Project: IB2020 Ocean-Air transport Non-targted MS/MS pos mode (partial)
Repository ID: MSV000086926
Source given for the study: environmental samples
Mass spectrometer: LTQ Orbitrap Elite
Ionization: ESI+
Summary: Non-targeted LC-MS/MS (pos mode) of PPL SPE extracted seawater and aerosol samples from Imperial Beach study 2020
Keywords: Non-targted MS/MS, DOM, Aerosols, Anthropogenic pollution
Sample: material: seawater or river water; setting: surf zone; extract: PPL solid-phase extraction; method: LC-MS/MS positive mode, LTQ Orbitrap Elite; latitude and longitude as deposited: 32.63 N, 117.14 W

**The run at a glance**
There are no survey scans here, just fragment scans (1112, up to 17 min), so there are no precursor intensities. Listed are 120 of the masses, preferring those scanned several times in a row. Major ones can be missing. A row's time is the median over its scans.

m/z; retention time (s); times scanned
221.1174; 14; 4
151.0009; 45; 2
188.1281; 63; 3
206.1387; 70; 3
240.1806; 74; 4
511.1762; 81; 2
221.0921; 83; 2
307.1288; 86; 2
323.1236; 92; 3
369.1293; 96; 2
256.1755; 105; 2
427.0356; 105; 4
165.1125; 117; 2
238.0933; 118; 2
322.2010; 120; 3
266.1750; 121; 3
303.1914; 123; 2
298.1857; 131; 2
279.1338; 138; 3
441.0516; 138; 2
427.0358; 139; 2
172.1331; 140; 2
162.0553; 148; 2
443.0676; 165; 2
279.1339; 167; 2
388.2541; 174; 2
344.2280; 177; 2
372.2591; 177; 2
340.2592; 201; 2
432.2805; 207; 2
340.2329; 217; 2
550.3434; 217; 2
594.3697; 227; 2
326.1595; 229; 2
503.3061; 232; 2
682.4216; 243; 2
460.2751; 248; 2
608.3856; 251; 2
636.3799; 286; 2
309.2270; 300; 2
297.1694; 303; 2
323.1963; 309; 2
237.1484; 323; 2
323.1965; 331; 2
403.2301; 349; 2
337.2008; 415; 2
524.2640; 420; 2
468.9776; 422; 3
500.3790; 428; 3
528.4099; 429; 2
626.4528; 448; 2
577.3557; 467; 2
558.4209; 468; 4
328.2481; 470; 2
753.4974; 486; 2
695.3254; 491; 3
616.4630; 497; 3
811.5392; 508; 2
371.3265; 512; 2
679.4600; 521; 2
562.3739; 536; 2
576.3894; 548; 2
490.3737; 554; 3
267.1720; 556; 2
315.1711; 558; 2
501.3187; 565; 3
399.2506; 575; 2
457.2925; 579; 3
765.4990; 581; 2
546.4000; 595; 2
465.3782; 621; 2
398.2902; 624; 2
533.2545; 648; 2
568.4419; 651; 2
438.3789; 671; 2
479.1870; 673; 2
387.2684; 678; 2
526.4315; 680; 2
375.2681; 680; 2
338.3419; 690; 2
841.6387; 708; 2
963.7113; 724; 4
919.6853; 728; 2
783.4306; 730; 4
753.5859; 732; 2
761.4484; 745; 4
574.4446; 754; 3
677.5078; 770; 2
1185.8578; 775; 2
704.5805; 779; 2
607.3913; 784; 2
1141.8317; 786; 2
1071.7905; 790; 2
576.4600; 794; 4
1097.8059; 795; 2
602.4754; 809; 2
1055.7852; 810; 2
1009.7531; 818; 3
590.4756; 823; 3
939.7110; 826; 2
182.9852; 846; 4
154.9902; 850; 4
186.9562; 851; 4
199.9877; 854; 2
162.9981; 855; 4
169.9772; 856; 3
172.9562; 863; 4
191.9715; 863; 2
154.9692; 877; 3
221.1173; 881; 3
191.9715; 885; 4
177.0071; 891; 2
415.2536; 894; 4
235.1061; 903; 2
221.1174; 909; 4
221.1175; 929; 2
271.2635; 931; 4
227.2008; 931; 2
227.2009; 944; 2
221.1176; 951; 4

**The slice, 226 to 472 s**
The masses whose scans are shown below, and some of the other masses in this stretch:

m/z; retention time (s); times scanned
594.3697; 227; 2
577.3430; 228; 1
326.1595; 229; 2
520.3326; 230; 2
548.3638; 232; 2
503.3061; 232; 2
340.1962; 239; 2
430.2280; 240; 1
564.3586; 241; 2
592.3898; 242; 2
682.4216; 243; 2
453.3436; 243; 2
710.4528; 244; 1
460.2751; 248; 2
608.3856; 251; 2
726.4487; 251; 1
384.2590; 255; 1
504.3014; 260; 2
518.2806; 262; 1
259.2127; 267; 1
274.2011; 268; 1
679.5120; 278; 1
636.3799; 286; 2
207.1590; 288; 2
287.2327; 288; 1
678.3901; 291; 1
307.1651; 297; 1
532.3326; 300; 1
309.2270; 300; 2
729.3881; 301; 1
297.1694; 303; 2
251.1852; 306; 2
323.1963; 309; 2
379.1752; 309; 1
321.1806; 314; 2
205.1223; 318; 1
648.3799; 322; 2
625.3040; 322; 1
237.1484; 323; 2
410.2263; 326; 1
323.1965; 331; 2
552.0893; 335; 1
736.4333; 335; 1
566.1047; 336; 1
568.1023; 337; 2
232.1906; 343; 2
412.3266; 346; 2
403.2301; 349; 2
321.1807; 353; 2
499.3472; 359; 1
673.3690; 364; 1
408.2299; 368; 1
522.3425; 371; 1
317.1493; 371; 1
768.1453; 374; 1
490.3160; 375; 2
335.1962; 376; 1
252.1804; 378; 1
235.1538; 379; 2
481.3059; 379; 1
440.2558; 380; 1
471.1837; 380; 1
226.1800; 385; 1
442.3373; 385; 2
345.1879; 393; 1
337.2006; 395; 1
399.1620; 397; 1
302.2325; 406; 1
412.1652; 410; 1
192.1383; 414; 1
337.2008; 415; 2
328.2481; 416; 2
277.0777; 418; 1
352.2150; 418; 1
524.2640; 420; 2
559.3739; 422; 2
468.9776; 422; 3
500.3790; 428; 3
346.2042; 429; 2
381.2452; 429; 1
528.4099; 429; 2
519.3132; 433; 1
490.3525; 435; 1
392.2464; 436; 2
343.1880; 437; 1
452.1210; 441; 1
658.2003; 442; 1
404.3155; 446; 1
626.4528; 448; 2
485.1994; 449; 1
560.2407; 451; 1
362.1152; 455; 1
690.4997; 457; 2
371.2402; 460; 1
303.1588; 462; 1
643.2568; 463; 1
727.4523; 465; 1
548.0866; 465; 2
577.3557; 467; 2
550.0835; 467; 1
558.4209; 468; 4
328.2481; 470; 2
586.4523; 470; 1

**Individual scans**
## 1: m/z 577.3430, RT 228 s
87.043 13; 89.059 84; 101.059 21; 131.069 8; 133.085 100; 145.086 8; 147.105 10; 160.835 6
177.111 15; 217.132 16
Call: Likely formula C25H52O14 ([M+H]+, ion C25H53O14+). (p = 0.88).
Peak formulas, by exact mass:
- 177.111 = C8H17O4+
- 145.086 = C7H13O3+
- 133.085 = C6H13O3+
- 131.069 = C6H11O3+
- 101.059 = C5H9O2+
- 89.059 = C4H9O2+
- 87.043 = C4H7O2+

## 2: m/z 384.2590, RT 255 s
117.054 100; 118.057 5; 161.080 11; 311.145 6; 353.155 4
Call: Likely formula C17H34O8 ([M+NH4]+, ion C17H38NO8+). (p = 0.99).
Peak formulas, by exact mass:
- 161.080 = C7H13O4+
- 117.054 = C5H9O3+

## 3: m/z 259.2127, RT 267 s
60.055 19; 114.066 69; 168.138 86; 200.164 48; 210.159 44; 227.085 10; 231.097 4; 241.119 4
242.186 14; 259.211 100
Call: Likely formula C12H26N4O2 ([M+H]+, ion C12H27N4O2+). (p = 0.80).
Peak formulas, by exact mass:
- 259.211 = C12H27N4O2+ (precursor)
- 242.186 = C12H24N3O2+ (loss of NH3)
- 210.159 = C11H20N3O+
- 200.164 = C11H22NO2+ (loss of CH5N3)
- 168.138 = C10H18NO+ (loss of C2H9N3O)
- 114.066 = C4H8N3O+ (loss of C8H19NO)

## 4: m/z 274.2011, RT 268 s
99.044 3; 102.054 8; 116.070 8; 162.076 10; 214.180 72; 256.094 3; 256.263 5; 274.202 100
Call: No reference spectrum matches. Formula candidates: C14H28NO4+ 0.72. Assuming C14H28NO4+: peaks explained: 214.180 C12H24NO2+, 162.076 C6H12NO4+, 116.070 C5H10NO2+, 102.054 C4H8NO2+, 99.044 C5H7O2+. Mass differences fit C2H4O2 to 214.180.

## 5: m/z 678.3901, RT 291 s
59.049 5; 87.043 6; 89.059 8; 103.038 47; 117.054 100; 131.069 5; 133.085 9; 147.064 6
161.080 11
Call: Likely formula C29H56O16 ([M+NH4]+, ion C29H60NO16+). (p = 0.99).
Structure candidates for C29H56O16 [M+NH4]+, most likely first:
- COC(=O)CCOCCOCCOCCOCCOCCOCCOCCOCCOCCOCCOCCOCC(=O)OC 20%
- COC(=O)COCCOCCOCCOCCOCCOCCOCCOCCOCCOCCOCCOCCOC(C)=O 14%
- CCOC(=O)COCCOCCOCCOCCOCCOCCOCCOCCOCCOCCOCCOCC(=O)OC (in silico) 7%
- COC(=O)CCOCCOCCOCCOCCOCCOCCOCCOCCOCCOCCOCCOCCC(=O)O 4%
- other 55%
Peak formulas, by exact mass:
- 161.080 = C7H13O4+
- 147.064 = C6H11O4+
- 133.085 = C6H13O3+
- 131.069 = C6H11O3+
- 117.054 = C5H9O3+
- 103.038 = C4H7O3+
- 89.059 = C4H9O2+
- 87.043 = C4H7O2+
- 59.049 = C3H7O+

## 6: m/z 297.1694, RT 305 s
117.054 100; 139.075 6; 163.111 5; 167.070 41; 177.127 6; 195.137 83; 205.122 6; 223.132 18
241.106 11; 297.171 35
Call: Ion formula probably C16H25O5+. (p = 0.82).
Peak formulas, by exact mass:
- 297.171 = C16H25O5+ (precursor)
- 241.106 = C12H17O5+ (loss of C4H8)
- 223.132 = C13H19O3+ (loss of C3H6O2)
- 205.122 = C13H17O2+ (loss of C3H8O3)
- 195.137 = C12H19O2+ (loss of C4H6O3)
- 177.127 = C12H17O+ (loss of C4H8O4)
- 167.070 = C9H11O3+ (loss of C7H14O2)
- 163.111 = C11H15O+ (loss of C5H10O4)
- 139.075 = C8H11O2+ (loss of C8H14O3)
- 117.054 = C5H9O3+ (loss of C11H16O2)

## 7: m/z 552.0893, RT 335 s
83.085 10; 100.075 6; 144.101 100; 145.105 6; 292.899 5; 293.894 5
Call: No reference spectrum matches. Formula: undetermined. Fragments with one fitting formula: 144.101 C7H14NO2+, 100.075 C5H10NO+, 83.085 C6H11+.

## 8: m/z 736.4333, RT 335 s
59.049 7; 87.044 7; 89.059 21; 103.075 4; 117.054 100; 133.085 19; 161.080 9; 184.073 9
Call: Likely formula C32H62O17 ([M+NH4]+, ion C32H66NO17+). (p = 0.96). Class: Carboxylic acids and derivatives.
Structure candidates for C32H62O17 [M+NH4]+, most likely first:
- CCOC(=O)CCOCCOCCOCCOCCOCCOCCOCCOCCOCCOCCOCCOCCOCC(=O)OC 37%
- COC(=O)CCOCCOCCOCCOCCOCCOCCOCCOCCOCCOCCOCCOCCOCCC(=O)OC 19%
- CCOC(=O)CCOCCOCCOCCOCCOCCOCCOCCOCCOCCOCCOCCOCCOCCC(=O)O 4%
- other 40%
Peak formulas, by exact mass:
- 161.080 = C7H13O4+
- 133.085 = C6H13O3+
- 117.054 = C5H9O3+
- 103.075 = C5H11O2+
- 89.059 = C4H9O2+
- 87.044 = C4H7O2+
- 59.049 = C3H7O+

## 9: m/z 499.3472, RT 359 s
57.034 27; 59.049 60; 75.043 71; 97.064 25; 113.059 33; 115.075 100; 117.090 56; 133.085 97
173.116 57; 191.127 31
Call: Likely formula C24H50O10 ([M+H]+, ion C24H51O10+). (p = 0.91).
Peak formulas, by exact mass:
- 191.127 = C9H19O4+
- 173.116 = C9H17O3+
- 133.085 = C6H13O3+
- 117.090 = C6H13O2+
- 115.075 = C6H11O2+
- 113.059 = C6H9O2+
- 97.064 = C6H9O+
- 75.043 = C3H7O2+
- 59.049 = C3H7O+
- 57.034 = C3H5O+

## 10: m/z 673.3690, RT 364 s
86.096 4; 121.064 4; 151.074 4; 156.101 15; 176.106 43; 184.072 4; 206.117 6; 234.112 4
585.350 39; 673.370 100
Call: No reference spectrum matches. Formula candidates: C36H53N2O10+ 0.24. Fragments with one fitting formula: 156.101 C8H14NO2+, 86.096 C5H12N+.

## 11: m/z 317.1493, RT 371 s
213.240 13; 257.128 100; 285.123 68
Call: Likely formula C17H20N2O4 ([M+H]+, ion C17H21N2O4+). (p = 0.94).
Structure candidates for C17H20N2O4 [M+H]+, most likely first:
- C=CC1=C(C)C(=CC2=C(C)C(CCC(=O)OC)C(=O)N2)NC1=O (in silico) 14%
- CCC1=C(C=C2NC(=O)C(C=CC(=O)OC)=C2C)NC(=O)C1C (in silico) 4%
- other 82%
Peak formulas, by exact mass:
- 285.123 = C16H17N2O3+ (loss of CH4O)
- 257.128 = C15H17N2O2+ (loss of C2H4O2)

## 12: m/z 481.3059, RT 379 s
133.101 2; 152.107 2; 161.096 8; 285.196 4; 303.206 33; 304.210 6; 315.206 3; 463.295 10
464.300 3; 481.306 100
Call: Ion formula probably C29H41N2O4+. (p = 0.80).
Structure candidates for C29H40N2O4 [M+H]+, most likely first:
- CCC1C(C)CC2C1C=CC1C3CC=CC(=O)NCCCC4NC(=O)C(=C4O)C(=O)CCC3CC12 (in silico) 13%
- other 87%
Peak formulas, by exact mass:
- 481.306 = C29H41N2O4+ (precursor)
- 463.295 = C29H39N2O3+ (loss of H2O)
- 315.206 = C19H27N2O2+ (loss of C10H14O2)
- 303.206 = C18H27N2O2+ (loss of C11H14O2)
- 285.196 = C18H25N2O+ (loss of C11H16O3)
- 161.096 = C11H13O+
- 152.107 = C9H14NO+
- 133.101 = C10H13+

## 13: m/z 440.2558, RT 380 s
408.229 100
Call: Ion formula probably C24H39ClNO4+. This ion alone may not settle the call. (p = 0.52).
Peak formulas, by exact mass:
- 408.229 = C23H35ClNO3+ (loss of CH4O)

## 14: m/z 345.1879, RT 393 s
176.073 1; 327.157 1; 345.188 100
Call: The ion is C15H30NaO7+. This ion alone may not settle the call.

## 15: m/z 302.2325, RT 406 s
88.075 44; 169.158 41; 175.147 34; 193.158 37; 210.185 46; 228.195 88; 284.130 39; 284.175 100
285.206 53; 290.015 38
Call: Ion formula probably C16H32NO4+. (p = 0.85).
Peak formulas, by exact mass:
- 285.206 = C16H29O4+ (loss of NH3)
- 228.195 = C13H26NO2+ (loss of C3H6O2)
- 210.185 = C13H24NO+ (loss of C3H8O3)
- 193.158 = C13H21O+
- 175.147 = C13H19+
- 169.158 = C11H21O+ (loss of C5H11NO3)
- 88.075 = C4H10NO+

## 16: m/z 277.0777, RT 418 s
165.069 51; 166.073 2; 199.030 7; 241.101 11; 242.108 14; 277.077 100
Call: The ion is C19H14Cl+. (p = 0.97). Class: Triphenyl compounds.
Peak formulas, by exact mass:
- 277.077 = C19H14Cl+ (precursor)
- 242.108 = C19H14+•
- 241.101 = C19H13+ (loss of HCl)
- 199.030 = C13H8Cl+ (loss of C6H6)
- 165.069 = C13H9+ (loss of C6H5Cl)

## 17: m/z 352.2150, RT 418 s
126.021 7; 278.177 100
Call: Likely formula C16H33NO5S ([M+H]+, ion C16H34NO5S+). (p = 0.78).
Peak formulas, by exact mass:
- 278.177 = C13H28NO3S+ (loss of C3H6O2)
- 126.021 = C2H8NO3S+

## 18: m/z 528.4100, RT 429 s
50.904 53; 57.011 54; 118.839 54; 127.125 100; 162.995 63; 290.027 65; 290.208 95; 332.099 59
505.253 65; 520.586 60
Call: The ion is C26H58NO9+. A better scan would help confirm this.

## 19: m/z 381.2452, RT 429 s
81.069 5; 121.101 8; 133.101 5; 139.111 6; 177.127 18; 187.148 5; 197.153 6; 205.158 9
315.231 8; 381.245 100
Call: Formula only (level 4): ion C22H37O3S+; adduct uncertain.
Peak formulas, by exact mass:
- 381.245 = C22H37O3S+ (precursor)
- 315.231 = C21H31O2+
- 205.158 = C14H21O+ (loss of C8H16O2S)
- 197.153 = C12H21O2+ (loss of C10H16OS)
- 187.148 = C14H19+ (loss of C8H18O3S)
- 177.127 = C12H17O+
- 139.111 = C9H15O+
- 133.101 = C10H13+
- 121.101 = C9H13+
- 81.069 = C6H9+

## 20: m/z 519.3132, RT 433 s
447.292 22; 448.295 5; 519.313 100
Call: Likely formula C24H48O10 ([M+Na]+, ion C24H48NaO10+). (p = 0.85).
Structure candidates for C24H48O10 [M+Na]+, most likely first:
- CC(O)COC(C)COC(C)COC(C)COC(C)COC(C)COC(C)COCCC(=O)O 22%
- CC(O)COC(C)COC(C)COC(C)COC(C)COC(C)COC(C)COC(C)C(=O)O (in silico) 4%
- CCCCCCCOCCOCCOCCOCCOCCOCCOCCOCCC(=O)O 3%
- CC(CO)OCC(C)OCC(C)OCC(C)OCC(C)OCC(C)OCC(C)OCCC(=O)O (in silico) 3%
- other 68%
Peak formulas, by exact mass:
- 519.313 = C24H48NaO10+ (precursor)
- 447.292 = C21H44NaO8+ (loss of C3H4O2)

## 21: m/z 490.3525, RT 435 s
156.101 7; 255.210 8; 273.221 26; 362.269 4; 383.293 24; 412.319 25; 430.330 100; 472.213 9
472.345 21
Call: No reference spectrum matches. Formula candidates: C29H48NO5+ 0.95. Assuming C29H48NO5+: assigned product ions: 430.330 C27H44NO3+, 412.319 C27H42NO2+, 383.293 C26H39O2+, 273.221 C19H29O+, 255.210 C19H27+, 156.101 C8H14NO2+. Mass differences fit C2H4O2 to 430.330.

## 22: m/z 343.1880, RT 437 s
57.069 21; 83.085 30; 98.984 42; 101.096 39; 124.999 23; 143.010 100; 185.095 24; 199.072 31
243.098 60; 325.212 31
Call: [M+H]+ of C14H31O7P; a weak lead is bis(2-butoxyethyl) 2-hydroxyethyl phosphate, CCCCOCCOP(=O)(OCCO)OCCOCCCC or something close to it. (p = 0.52). Class: Organic phosphoric acids and derivatives.
Structure candidates for C14H31O7P [M+H]+, most likely first:
- bis(2-butoxyethyl) 2-hydroxyethyl phosphate, CCCCOCCOP(=O)(OCCO)OCCOCCCC 39%
- CCCCOCCOCCOP(=O)(O)OCCOCCCC (in silico) 4%
- other 57%
Peak formulas, by exact mass:
- 243.098 = C8H20O6P+ (loss of C6H12O)
- 199.072 = C6H16O5P+ (loss of C8H16O2)
- 185.095 = C13H13O+
- 143.010 = C2H8O5P+
- 124.999 = C2H6O4P+
- 101.096 = C6H13O+
- 98.984 = H4O4P+
- 83.085 = C6H11+
- 57.069 = C4H9+

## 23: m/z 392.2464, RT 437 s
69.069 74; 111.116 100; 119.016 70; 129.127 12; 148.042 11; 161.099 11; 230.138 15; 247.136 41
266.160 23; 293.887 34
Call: Ion formula probably C19H38NO5S+. (p = 0.65).
Peak formulas, by exact mass:
- 247.136 = C12H23O3S+ (loss of C7H15NO2)
- 230.138 = C11H20NO4+ (loss of C8H18OS)
- 161.099 = C8H17OS+
- 148.042 = C5H10NO2S+
- 129.127 = C8H17O+
- 119.016 = C4H7O2S+
- 111.116 = C8H15+
- 69.069 = C5H9+

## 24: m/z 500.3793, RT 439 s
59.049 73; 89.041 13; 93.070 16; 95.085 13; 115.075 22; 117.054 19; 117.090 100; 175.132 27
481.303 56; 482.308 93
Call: Likely PPG (8), CC(O)COC(C)COC(C)COC(C)COC(C)COC(C)COC(C)COC(C)CO (C24H50O9, [M+NH4]+). (p = 0.83).
Structure candidates for C24H50O9 [M+NH4]+, most likely first:
- PPG (8), CC(O)COC(C)COC(C)COC(C)COC(C)COC(C)COC(C)COC(C)CO 83%
- other 17%
Peak formulas, by exact mass:
- 175.132 = C9H19O3+
- 117.090 = C6H13O2+
- 117.054 = C5H9O3+
- 115.075 = C6H11O2+
- 95.085 = C7H11+
- 93.070 = C7H9+
- 59.049 = C3H7O+

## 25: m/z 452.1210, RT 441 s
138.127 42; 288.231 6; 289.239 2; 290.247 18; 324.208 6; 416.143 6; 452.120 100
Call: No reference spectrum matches. Formula: undetermined. Mass differences fit HCl to 416.143. Fragments with one fitting formula: 138.127 C9H16N+.

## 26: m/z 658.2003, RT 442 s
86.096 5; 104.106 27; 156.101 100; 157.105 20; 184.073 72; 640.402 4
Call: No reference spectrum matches. Formula: undetermined. Fragments with one fitting formula: 156.101 C8H14NO2+, 104.106 C5H14NO+.

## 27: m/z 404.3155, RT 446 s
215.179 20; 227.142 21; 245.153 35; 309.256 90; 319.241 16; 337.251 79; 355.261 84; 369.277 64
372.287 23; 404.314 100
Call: [M+H]+ of C25H41NO3; a weak lead is COC(=O)CCC(C)C1CCC2C3CCC4CC(N)CCC4(C)C3CC(=O)C12C or something close to it. (p = 0.51).
Structure candidates, most likely first:
- COC(=O)CCC(C)C1CCC2C3CCC4CC(N)CCC4(C)C3CC(=O)C12C as [M+H]+ 37%
- COC(=O)CCC(C)C1CCC2C3CCC4CCCCC4(C)C3=CC(=O)C12C as [M+NH4]+ 9%
- other 54%
Peak formulas, by exact mass:
- 404.314 = C25H42NO3+ (precursor)
- 372.287 = C24H38NO2+ (loss of CH4O)
- 369.277 = C25H37O2+ (loss of H2O + NH3)
- 355.261 = C24H35O2+
- 337.251 = C24H33O+
- 319.241 = C24H31+
- 309.256 = C23H33+
- 245.153 = C16H21O2+ (loss of C9H21NO)
- 215.179 = C16H23+ (loss of C9H19NO3)

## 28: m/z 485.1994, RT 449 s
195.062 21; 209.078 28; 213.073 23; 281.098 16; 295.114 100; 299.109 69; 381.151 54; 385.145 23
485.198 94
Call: Likely formula C21H34O11 ([M+Na]+, ion C21H34NaO11+). (p = 0.99). Class: Carboxylic acids and derivatives.
Structure candidates for C21H34O11 [M+Na]+, most likely first:
- COC(=O)CC(C)OC(=O)CC(C)OC(=O)CC(C)OC(=O)CC(C)OC(=O)CC(C)O (in silico) 23%
- other 77%
Peak formulas, by exact mass:
- 485.198 = C21H34NaO11+ (precursor)
- 385.145 = C16H26NaO9+ (loss of C5H8O2)
- 381.151 = C17H26NaO8+ (loss of C4H8O3)
- 299.109 = C12H20NaO7+ (loss of C9H14O4)
- 295.114 = C13H20NaO6+ (loss of C8H14O5)
- 281.098 = C12H18NaO6+
- 213.073 = C8H14NaO5+
- 209.078 = C9H14NaO4+
- 195.062 = C8H12NaO4+

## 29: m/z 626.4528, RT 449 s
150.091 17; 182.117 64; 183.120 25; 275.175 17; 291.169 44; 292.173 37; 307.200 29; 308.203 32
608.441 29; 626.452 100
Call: Ion formula probably C37H60N3O5+. A better scan would help confirm this. (p = 0.82).
Structure candidates for C37H59N3O5 [M+H]+, most likely first:
- CCCCCC1C=CC(CCCCCC(C(=O)O)C(O)CCC2(O)CC(CC3=CCNC(N)=C3)CC2Cc2ccc[nH]2)C(O)C1 18%
- CCCCCC1C=CC(CCCCCC(C(=O)O)C(O)C2C=CC3C(Cc4ccnc(N)c4)C(CNCC)CC3(O)C2)C(O)C1 8%
- other 74%
Peak formulas, by exact mass:
- 626.452 = C37H60N3O5+ (precursor)
- 608.441 = C37H58N3O4+ (loss of H2O)
- 307.200 = C17H27N2O3+
- 291.169 = C16H23N2O3+
- 275.175 = C16H23N2O2+
- 182.117 = C10H16NO2+
- 150.091 = C9H12NO+

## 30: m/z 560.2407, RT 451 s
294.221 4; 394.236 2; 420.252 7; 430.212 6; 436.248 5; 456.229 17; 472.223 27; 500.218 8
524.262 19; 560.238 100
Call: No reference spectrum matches. Formula candidates: C30H39ClNO7+ 0.08. Mass differences fit HCl to 524.262, C2H4O2 to 500.218.

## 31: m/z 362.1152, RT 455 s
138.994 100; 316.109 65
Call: Likely bezafibrate, CC(C)(Oc1ccc(CCNC(=O)c2ccc(Cl)cc2)cc1)C(=O)O (C19H20ClNO4, [M+H]+). A better scan would help confirm this. (p = 0.82).
Structure candidates for C19H20ClNO4 [M+H]+, most likely first:
- bezafibrate, CC(C)(Oc1ccc(CCNC(=O)c2ccc(Cl)cc2)cc1)C(=O)O 82%
- other 18%
Peak formulas, by exact mass:
- 316.109 = C18H19ClNO2+ (loss of CH2O2)
- 138.994 = C7H4ClO+ (*C(=O)c1ccc(Cl)cc1)

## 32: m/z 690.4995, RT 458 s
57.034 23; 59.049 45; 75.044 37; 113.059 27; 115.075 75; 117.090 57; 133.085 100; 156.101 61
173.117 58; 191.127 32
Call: The ion is C33H72NO13+. (p = 0.93).
Peak formulas, by exact mass:
- 191.127 = C9H19O4+
- 173.117 = C9H17O3+
- 156.101 = C8H14NO2+
- 133.085 = C6H13O3+
- 117.090 = C6H13O2+
- 115.075 = C6H11O2+
- 113.059 = C6H9O2+
- 75.044 = C3H7O2+
- 59.049 = C3H7O+
- 57.034 = C3H5O+

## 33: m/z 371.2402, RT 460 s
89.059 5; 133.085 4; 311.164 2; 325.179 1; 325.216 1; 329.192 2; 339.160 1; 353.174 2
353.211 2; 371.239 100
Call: The ion is C18H36NaO6+. This ion alone may not settle the call.

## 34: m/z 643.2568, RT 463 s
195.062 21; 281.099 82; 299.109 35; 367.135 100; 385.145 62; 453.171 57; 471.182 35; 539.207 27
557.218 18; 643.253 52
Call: Likely CC(O)CC(=O)OC(C)CC(=O)OC(C)CC(=O)OC(C)CC(=O)OC(C)CC(=O)OC(C)CC(=O)OC(C)CC(=O)O (C28H44O15, [M+Na]+). (p = 0.80).
Structure candidates for C28H44O15 [M+Na]+, most likely first:
- CC(O)CC(=O)OC(C)CC(=O)OC(C)CC(=O)OC(C)CC(=O)OC(C)CC(=O)OC(C)CC(=O)OC(C)CC(=O)O 80%
- other 20%
Peak formulas, by exact mass:
- 643.253 = C28H44NaO15+ (precursor)
- 557.218 = C24H38NaO13+ (loss of C4H6O2)
- 539.207 = C24H36NaO12+ (loss of C4H8O3)
- 471.182 = C20H32NaO11+ (loss of C8H12O4)
- 453.171 = C20H30NaO10+ (loss of C8H14O5)
- 385.145 = C16H26NaO9+
- 367.135 = C16H24NaO8+
- 299.109 = C12H20NaO7+
- 281.099 = C12H18NaO6+
- 195.062 = C8H12NaO4+

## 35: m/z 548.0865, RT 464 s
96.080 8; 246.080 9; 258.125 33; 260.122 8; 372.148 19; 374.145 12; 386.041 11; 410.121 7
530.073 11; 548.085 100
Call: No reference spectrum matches. Formula: undetermined. Mass differences fit H2O to 530.073. Fragments with one fitting formula: 96.080 C6H10N+.

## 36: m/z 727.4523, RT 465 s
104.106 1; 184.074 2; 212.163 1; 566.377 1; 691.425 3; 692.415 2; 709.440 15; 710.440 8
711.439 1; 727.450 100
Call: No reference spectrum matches. Formula: undetermined. Mass differences fit H2O to 709.440. Fragments with one fitting formula: 104.106 C5H14NO+.

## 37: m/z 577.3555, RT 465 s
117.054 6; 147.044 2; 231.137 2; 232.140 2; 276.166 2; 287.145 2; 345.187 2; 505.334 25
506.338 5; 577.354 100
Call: Likely formula C27H54O11 ([M+Na]+, ion C27H54NaO11+). (p = 0.83).
Structure candidates for C27H54O11 [M+Na]+, most likely first:
- CC(O)COC(C)COC(C)COC(C)COC(C)COC(C)COC(C)COC(C)COCCC(=O)O 29%
- CCCCCCCCOCCOCCOCCOCCOCCOCCOCCOCCOCCC(=O)O 27%
- other 44%
Peak formulas, by exact mass:
- 577.354 = C27H54NaO11+ (precursor)
- 345.187 = C15H30NaO7+
- 287.145 = C12H24NaO6+
- 231.137 = C15H19O2+
- 147.044 = C9H7O2+
- 117.054 = C5H9O3+

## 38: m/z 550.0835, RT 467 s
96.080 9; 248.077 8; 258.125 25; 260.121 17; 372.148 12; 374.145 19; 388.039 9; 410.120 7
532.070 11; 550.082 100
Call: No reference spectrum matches. Formula: undetermined. Mass differences fit H2O to 532.070. Fragments with one fitting formula: 96.080 C6H10N+.

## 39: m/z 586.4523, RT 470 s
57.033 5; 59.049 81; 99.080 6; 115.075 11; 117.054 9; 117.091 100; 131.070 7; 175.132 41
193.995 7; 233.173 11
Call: Likely formula C29H60O10 ([M+NH4]+, ion C29H64NO10+). (p = 0.87).
Structure candidates for C29H60O10 [M+NH4]+, most likely first:
- CCOC(C)COC(C)COC(C)COC(C)COC(C)COC(C)COC(C)COC(C)COC(C)CO 45%
- CCOCC(C)OCC(C)OCC(C)OCC(C)OCC(C)OCC(C)OCC(C)OCC(C)OCC(C)O 24%
- other 31%
Peak formulas, by exact mass:
- 233.173 = C12H25O4+
- 175.132 = C9H19O3+
- 131.070 = C6H11O3+
- 117.091 = C6H13O2+
- 117.054 = C5H9O3+
- 115.075 = C6H11O2+
- 99.080 = C6H11O+
- 59.049 = C3H7O+
- 57.033 = C3H5O+

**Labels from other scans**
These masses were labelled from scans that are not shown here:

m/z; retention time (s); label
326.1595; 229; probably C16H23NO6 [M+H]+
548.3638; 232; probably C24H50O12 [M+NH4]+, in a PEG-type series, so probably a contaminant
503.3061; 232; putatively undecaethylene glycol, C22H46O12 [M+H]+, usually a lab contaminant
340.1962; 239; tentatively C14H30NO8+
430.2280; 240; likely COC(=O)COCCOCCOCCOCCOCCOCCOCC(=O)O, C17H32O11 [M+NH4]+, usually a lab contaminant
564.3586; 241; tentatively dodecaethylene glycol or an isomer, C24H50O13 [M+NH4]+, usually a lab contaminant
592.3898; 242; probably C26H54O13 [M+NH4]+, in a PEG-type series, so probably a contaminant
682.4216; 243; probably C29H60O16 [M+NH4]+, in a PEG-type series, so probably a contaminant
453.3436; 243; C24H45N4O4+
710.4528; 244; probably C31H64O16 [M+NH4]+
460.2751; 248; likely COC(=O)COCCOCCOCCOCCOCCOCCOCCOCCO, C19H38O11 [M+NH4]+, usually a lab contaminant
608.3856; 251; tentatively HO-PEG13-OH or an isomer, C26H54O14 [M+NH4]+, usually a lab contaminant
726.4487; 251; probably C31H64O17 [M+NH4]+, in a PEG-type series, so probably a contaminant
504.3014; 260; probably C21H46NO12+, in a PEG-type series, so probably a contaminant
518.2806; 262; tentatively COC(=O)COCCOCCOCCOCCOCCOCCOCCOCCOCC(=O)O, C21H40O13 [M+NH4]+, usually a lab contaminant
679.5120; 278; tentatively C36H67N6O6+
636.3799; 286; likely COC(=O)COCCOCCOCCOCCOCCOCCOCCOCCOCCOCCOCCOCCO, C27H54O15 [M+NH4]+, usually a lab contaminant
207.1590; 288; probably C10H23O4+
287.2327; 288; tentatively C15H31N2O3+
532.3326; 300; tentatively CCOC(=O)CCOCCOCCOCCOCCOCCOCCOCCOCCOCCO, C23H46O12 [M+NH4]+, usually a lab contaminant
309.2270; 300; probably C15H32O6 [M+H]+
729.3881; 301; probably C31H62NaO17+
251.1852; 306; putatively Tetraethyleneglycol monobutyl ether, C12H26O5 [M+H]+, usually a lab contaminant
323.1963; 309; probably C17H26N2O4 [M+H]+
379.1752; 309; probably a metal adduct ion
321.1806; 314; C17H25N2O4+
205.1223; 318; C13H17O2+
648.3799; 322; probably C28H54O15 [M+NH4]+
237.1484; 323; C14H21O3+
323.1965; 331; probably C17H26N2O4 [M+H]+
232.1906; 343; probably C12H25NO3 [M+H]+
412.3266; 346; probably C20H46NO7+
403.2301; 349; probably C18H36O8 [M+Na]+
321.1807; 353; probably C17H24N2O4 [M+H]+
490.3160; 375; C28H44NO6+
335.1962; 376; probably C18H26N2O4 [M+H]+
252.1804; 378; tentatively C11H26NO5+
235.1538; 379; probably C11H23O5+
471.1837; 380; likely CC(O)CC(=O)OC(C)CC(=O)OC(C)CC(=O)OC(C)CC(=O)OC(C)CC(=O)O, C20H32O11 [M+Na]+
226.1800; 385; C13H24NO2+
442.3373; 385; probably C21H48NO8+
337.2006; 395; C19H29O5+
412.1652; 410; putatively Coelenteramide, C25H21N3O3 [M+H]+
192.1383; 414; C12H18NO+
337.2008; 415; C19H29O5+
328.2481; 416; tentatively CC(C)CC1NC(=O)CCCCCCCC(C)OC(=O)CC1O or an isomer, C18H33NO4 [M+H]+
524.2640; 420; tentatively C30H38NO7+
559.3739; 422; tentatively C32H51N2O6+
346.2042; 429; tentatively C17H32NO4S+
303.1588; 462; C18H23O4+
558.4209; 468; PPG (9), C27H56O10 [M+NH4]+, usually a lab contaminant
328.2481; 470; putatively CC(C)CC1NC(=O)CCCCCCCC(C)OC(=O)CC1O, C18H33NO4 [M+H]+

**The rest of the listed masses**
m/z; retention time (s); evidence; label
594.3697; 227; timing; probably [M+NH4]+ of the molecule that gives 577.3430 (C25H52O14)
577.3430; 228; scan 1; probably C25H52O14 [M+H]+
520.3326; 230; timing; probably [M+NH4]+ of the molecule that gives 503.3061 (putatively undecaethylene glycol), usually a lab contaminant
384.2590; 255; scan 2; probably C17H34O8 [M+NH4]+
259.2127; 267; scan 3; probably C12H26N4O2 [M+H]+
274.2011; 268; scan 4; unknown
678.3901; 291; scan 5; probably C29H56O16 [M+NH4]+
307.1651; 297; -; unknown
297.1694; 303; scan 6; tentatively C16H25O5+
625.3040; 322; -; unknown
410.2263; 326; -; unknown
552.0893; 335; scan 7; unknown
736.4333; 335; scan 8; probably C32H62O17 [M+NH4]+
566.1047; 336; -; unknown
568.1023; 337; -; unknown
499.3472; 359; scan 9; probably C24H50O10 [M+H]+
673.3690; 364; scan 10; unknown
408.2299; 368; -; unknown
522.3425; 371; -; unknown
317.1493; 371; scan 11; probably C17H20N2O4 [M+H]+
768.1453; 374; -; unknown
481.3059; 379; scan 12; tentatively C29H41N2O4+
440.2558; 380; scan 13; tentatively C24H39ClNO4+
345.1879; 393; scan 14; probably C15H30NaO7+
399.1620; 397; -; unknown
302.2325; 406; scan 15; tentatively C16H32NO4+
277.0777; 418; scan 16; C19H14Cl+
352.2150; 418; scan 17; probably C16H33NO5S [M+H]+
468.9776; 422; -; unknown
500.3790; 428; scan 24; likely PPG (8), C24H50O9 [M+NH4]+, usually a lab contaminant
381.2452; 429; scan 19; C22H37O3S+
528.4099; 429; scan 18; probably C26H58NO9+
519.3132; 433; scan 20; probably C24H48O10 [M+Na]+
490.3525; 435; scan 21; unknown
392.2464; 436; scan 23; tentatively C19H38NO5S+
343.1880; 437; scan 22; tentatively bis(2-butoxyethyl) 2-hydroxyethyl phosphate or an isomer, C14H31O7P [M+H]+, usually a lab contaminant
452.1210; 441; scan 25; unknown
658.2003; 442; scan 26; unknown
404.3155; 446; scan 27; tentatively COC(=O)CCC(C)C1CCC2C3CCC4CC(N)CCC4(C)C3CC(=O)C12C or an isomer, C25H41NO3 [M+H]+
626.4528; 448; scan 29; tentatively C37H60N3O5+
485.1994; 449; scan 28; probably C21H34O11 [M+Na]+
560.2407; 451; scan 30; unknown
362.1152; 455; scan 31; likely bezafibrate, C19H20ClNO4 [M+H]+
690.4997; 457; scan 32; C33H72NO13+
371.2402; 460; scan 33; probably C18H36NaO6+
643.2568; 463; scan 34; likely CC(O)CC(=O)OC(C)CC(=O)OC(C)CC(=O)OC(C)CC(=O)OC(C)CC(=O)OC(C)CC(=O)OC(C)CC(=O)O, C28H44O15 [M+Na]+, usually a lab contaminant
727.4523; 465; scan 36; unknown
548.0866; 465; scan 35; unknown
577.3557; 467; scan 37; probably C27H54O11 [M+Na]+
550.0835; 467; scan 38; unknown
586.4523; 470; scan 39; probably C29H60O10 [M+NH4]+

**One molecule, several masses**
- At 228 s, 2 masses probably come from one molecule, C25H52O14: 577.3430 [M+H]+ and 594.3697 [M+NH4]+.
- At 232 s, 2 masses probably come from one molecule, putatively undecaethylene glycol (C22H46O12), usually a lab contaminant: 503.3061 [M+H]+ and 520.3326 [M+NH4]+.